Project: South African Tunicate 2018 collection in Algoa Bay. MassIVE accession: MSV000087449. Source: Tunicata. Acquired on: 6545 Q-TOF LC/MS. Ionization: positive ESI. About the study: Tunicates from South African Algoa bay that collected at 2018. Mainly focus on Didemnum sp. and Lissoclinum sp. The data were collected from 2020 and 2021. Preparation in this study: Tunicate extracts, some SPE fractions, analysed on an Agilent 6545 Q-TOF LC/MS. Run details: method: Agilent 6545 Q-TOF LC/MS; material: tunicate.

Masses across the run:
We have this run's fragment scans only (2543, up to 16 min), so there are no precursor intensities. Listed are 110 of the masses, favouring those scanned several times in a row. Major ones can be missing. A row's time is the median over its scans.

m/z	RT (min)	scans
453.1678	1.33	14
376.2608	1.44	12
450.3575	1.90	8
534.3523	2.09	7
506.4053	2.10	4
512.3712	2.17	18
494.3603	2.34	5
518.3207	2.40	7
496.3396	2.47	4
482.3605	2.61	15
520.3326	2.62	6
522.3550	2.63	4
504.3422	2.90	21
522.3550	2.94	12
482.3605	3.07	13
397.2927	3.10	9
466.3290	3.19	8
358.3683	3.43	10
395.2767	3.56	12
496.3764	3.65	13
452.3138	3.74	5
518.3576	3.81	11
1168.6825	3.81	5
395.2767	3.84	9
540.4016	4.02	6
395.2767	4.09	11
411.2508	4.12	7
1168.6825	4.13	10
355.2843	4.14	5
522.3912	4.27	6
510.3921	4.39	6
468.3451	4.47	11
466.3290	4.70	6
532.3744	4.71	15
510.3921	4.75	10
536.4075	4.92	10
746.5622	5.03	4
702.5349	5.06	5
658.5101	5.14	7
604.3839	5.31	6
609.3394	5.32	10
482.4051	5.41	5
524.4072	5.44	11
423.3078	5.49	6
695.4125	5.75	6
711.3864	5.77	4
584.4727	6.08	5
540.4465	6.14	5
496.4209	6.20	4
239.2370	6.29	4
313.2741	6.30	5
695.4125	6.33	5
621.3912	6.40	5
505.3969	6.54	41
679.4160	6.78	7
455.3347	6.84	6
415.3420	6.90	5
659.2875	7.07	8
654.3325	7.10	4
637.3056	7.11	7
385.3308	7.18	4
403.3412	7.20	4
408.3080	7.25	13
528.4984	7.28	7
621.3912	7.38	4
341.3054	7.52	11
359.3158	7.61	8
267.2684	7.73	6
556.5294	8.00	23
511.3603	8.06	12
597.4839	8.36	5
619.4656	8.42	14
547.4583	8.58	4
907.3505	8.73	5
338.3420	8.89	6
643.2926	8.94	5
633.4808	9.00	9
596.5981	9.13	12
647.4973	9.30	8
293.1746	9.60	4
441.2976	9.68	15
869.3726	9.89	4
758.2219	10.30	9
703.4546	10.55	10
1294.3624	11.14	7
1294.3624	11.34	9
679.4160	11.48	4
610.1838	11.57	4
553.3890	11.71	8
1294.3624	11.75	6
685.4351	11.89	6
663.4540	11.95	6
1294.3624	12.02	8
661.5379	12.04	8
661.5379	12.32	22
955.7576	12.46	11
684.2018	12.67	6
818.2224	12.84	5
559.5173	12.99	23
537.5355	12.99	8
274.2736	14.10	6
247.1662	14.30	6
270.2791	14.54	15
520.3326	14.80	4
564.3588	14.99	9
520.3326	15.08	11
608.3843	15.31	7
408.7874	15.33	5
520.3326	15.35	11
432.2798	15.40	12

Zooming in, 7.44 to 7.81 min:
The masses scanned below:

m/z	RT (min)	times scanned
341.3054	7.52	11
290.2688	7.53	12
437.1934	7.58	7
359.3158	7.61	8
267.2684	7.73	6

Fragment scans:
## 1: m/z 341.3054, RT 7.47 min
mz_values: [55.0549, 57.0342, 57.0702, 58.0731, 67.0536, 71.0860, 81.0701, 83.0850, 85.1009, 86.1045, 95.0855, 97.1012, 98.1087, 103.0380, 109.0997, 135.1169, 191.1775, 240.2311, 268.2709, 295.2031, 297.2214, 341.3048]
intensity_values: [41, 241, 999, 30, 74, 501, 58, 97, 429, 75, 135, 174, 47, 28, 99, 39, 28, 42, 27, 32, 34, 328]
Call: Likely the lipid MG 18:0 (C21H42O4, [M+H-H2O]+). Estimated probability 0.79.
Peak formulas, by exact mass: 55.0549 C4H7+; 57.0342 C3H5O+; 57.0702 C4H9+; 67.0536 C5H7+; 71.0860 C5H11+; 81.0701 C6H9+; 83.0850 C6H11+; 85.1009 C6H13+; 95.0855 C7H11+; 97.1012 C7H13+; 341.3048 C21H41O3+ (precursor)

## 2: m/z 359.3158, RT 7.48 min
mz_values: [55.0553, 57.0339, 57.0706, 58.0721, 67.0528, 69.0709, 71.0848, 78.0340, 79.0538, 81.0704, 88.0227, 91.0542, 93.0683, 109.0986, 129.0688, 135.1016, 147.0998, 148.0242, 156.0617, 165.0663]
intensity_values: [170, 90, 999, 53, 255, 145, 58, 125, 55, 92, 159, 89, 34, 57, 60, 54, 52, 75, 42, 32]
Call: C21H43O4+; most likely C21H42O4 as [M+H]+. No structure assigned. This scan alone may not settle the call. Estimated probability 0.78.
Peak formulas, by exact mass: 57.0339 C3H5O+; 57.0706 C4H9+; 71.0848 C5H11+; 79.0538 C6H7+; 81.0704 C6H9+; 91.0542 C7H7+; 135.1016 C6H15O3+

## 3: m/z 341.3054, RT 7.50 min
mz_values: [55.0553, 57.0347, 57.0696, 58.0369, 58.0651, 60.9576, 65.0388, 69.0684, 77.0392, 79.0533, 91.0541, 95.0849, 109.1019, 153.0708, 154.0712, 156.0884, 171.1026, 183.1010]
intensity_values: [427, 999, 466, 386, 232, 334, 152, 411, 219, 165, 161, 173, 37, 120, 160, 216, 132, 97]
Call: Composition C21H41O3+; not identified further. This scan alone may not settle the call.

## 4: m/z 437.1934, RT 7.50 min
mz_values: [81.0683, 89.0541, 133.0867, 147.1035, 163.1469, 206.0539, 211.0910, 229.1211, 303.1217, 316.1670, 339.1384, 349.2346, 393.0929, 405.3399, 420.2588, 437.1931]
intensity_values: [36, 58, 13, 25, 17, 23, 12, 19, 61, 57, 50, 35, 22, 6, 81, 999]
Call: Tentative composition C24H30NaO6+. This scan alone may not settle the call.

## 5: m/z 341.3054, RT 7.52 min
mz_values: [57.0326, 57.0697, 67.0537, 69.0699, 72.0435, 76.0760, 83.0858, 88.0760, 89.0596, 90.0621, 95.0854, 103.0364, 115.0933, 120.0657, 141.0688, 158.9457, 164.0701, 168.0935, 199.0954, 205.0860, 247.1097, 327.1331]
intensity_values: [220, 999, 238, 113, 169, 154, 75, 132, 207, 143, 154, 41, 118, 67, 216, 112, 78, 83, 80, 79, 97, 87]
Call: Tentative composition C21H41O3+. Estimated probability 0.88.
Peak formulas, by exact mass: 57.0326 C3H5O+; 57.0697 C4H9+; 67.0537 C5H7+; 69.0699 C5H9+; 83.0858 C6H11+; 95.0854 C7H11+

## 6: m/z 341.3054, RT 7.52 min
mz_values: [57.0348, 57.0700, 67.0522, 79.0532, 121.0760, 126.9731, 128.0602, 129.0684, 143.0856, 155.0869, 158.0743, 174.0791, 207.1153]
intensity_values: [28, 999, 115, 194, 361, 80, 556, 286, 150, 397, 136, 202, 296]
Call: Composition C21H41O3+; not identified further. This scan alone may not settle the call.

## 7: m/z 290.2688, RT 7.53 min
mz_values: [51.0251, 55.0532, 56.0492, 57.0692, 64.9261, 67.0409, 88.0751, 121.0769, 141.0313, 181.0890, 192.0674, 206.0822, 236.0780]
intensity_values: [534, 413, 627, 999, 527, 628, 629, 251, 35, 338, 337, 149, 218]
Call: Composition C16H36NO3+; not identified further. Estimated probability 0.94.
Peak formulas, by exact mass: 55.0532 C4H7+; 56.0492 C3H6N+; 57.0692 C4H9+; 88.0751 C4H10NO+
Structure candidates for C16H32O3 [M+NH4]+, most likely first: 0.25 hydroxyhexadecanoate, CCCCCCCCCCCCCCC(O)C(=O)O; 0.75 something else

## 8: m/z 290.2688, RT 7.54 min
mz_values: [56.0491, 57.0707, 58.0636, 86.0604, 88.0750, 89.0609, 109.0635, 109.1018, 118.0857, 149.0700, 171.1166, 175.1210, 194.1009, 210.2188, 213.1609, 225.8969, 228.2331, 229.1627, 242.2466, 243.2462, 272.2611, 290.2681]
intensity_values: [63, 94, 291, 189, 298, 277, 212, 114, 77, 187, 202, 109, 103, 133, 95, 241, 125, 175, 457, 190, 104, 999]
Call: Tentative composition C16H36NO3+.

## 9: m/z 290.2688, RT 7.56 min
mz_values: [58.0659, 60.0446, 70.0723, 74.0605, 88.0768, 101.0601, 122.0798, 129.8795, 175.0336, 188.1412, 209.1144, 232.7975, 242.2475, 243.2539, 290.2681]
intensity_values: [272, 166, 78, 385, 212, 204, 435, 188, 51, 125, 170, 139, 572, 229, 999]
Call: C16H36NO3+; most likely C16H35NO3 as [M+H]+. No structure assigned. Estimated probability 0.79.
Peak formulas, by exact mass: 58.0659 C3H8N+; 60.0446 C2H6NO+; 74.0605 C3H8NO+; 101.0601 C5H9O2+; 242.2475 C15H32NO+ (CH4O2 lost); 290.2681 C16H36NO3+ (precursor)

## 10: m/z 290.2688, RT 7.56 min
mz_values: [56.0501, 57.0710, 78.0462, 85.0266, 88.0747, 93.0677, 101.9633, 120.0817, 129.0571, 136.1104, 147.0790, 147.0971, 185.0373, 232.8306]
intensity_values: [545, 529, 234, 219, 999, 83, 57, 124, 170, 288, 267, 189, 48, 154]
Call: C16H36NO3+; most likely C16H35NO3 as [M+H]+. No structure assigned.

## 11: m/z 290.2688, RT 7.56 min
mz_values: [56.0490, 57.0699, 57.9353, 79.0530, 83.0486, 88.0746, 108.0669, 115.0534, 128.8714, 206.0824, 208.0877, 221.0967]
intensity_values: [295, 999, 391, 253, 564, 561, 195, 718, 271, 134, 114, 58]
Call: Composition C16H36NO3+; not identified further. Estimated probability 0.94.
Peak formulas, by exact mass: 56.0490 C3H6N+; 57.0699 C4H9+; 83.0486 C5H7O+; 88.0746 C4H10NO+

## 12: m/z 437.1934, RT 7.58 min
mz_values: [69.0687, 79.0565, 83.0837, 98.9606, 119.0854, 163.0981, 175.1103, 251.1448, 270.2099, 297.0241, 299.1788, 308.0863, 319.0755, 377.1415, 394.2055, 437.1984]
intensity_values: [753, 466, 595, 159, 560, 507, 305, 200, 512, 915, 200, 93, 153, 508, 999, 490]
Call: Tentative composition C24H30NaO6+. This scan alone may not settle the call. Much of the strong signal is not assigned to this ion.

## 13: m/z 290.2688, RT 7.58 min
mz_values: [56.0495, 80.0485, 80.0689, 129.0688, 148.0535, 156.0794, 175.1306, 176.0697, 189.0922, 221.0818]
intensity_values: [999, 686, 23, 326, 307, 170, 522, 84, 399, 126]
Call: Composition C16H36NO3+; not identified further. This scan alone may not settle the call.

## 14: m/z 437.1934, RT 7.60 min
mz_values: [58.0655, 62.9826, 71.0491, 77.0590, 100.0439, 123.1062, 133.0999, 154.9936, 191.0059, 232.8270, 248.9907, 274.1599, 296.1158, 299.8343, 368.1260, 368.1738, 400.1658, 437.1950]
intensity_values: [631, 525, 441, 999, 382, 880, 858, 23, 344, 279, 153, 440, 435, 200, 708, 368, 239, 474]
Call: Tentative composition C24H30NaO6+. This scan alone may not settle the call.

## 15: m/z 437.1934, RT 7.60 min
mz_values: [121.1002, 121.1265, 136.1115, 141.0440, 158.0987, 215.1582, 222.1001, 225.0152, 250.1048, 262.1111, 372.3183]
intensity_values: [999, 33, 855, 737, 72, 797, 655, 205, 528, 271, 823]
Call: Tentative composition C24H30NaO6+. This scan alone may not settle the call. Much of the strong signal is not assigned to this ion.

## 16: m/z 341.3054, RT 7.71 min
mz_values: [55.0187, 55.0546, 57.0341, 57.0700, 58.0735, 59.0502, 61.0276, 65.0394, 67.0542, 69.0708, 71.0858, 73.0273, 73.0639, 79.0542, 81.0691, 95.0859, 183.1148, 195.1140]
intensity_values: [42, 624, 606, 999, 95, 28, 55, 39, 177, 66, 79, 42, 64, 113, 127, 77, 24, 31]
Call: A weak lead: MG 18:0, C21H42O4, [M+H-H2O]+. Estimated probability 0.57.
Peak formulas, by exact mass: 55.0187 C3H3O+; 55.0546 C4H7+; 57.0341 C3H5O+; 57.0700 C4H9+; 61.0276 C2H5O2+; 67.0542 C5H7+; 71.0858 C5H11+; 73.0273 C3H5O2+; 73.0639 C4H9O+; 79.0542 C6H7+; 81.0691 C6H9+; 95.0859 C7H11+

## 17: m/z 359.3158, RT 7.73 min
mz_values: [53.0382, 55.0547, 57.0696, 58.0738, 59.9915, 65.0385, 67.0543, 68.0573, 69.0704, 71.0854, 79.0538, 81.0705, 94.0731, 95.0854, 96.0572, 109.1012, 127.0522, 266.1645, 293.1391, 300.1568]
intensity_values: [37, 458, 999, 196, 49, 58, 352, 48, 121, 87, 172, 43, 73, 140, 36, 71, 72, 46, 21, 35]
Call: A weak lead: MG 18:0, C21H42O4, [M+H]+. Estimated probability 0.58.
Peak formulas, by exact mass: 55.0547 C4H7+; 57.0696 C4H9+; 65.0385 C5H5+; 67.0543 C5H7+; 69.0704 C5H9+; 71.0854 C5H11+; 79.0538 C6H7+; 81.0705 C6H9+; 95.0854 C7H11+; 109.1012 C8H13+

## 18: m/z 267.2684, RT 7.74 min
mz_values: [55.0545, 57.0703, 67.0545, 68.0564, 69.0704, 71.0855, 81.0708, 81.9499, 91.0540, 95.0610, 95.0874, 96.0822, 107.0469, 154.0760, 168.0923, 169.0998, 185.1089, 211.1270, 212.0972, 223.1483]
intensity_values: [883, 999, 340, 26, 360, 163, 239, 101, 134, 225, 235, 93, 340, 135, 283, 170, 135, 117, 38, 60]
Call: Composition C18H35O+; not identified further. This scan alone may not settle the call. Estimated probability 0.98.
Peak formulas, by exact mass: 55.0545 C4H7+; 57.0703 C4H9+; 67.0545 C5H7+; 69.0704 C5H9+; 71.0855 C5H11+
Structure candidates, most likely first: 0.06 stearic acid, CCCCCCCCCCCCCCCCCC(=O)O as [M+H-H2O]+; 0.04 octadecenal, CCCCCCCCC=CCCCCCCCC=O as [M+H]+; 0.90 something else

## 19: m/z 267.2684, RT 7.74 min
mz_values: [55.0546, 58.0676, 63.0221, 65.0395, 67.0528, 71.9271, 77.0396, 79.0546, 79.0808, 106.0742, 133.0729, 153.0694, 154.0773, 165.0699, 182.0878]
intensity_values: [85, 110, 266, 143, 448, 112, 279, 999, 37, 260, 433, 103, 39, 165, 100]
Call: Tentative composition C18H35O+. This scan alone may not settle the call.

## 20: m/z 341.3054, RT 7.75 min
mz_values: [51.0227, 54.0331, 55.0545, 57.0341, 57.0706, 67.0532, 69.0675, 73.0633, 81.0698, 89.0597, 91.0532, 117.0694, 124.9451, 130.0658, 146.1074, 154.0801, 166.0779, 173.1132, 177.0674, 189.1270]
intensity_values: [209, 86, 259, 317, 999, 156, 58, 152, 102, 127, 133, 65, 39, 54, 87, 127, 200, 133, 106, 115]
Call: Composition C21H41O3+; not identified further. Estimated probability 0.95.
Peak formulas, by exact mass: 51.0227 C4H3+; 55.0545 C4H7+; 57.0341 C3H5O+; 57.0706 C4H9+; 67.0532 C5H7+; 81.0698 C6H9+; 91.0532 C7H7+; 117.0694 C9H9+

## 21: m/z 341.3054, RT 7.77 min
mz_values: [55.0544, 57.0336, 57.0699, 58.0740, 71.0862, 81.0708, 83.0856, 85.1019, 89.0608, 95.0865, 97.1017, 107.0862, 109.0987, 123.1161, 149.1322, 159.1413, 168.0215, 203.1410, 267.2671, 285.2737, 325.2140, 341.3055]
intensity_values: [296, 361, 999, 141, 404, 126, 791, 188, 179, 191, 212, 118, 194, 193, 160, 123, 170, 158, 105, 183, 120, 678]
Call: Likely the lipid MG 18:0 (C21H42O4, [M+H-H2O]+). Estimated probability 0.75.
Peak formulas, by exact mass: 55.0544 C4H7+; 57.0336 C3H5O+; 57.0699 C4H9+; 71.0862 C5H11+; 83.0856 C6H11+; 85.1019 C6H13+; 97.1017 C7H13+; 107.0862 C8H11+; 123.1161 C9H15+; 149.1322 C11H17+; 267.2671 C18H35O+ (C3H6O2 lost); 341.3055 C21H41O3+ (precursor)

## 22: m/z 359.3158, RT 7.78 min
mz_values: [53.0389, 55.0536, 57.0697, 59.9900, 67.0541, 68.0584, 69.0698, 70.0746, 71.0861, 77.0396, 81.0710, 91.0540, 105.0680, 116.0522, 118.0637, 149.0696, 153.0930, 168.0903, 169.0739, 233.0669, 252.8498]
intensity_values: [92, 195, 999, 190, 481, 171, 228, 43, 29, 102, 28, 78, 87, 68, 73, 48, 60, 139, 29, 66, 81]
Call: C21H43O4+; most likely C21H42O4 as [M+H]+. No structure assigned. Estimated probability 0.72.
Peak formulas, by exact mass: 53.0389 C4H5+; 55.0536 C4H7+; 57.0697 C4H9+; 67.0541 C5H7+; 69.0698 C5H9+; 91.0540 C7H7+

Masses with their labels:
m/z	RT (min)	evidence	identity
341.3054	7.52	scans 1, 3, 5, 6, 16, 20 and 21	likely MG 18:0, C21H42O4 [M+H-H2O]+
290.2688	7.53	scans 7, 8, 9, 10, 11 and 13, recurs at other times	probably C16H35NO3 [M+H]+ (perhaps background, or a peak's tail)
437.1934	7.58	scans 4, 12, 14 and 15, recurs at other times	tentatively C24H30NaO6+ (perhaps background, or a peak's tail)
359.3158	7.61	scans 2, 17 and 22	tentatively MG 18:0, C21H42O4 [M+H]+
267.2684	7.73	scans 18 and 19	probably C18H35O+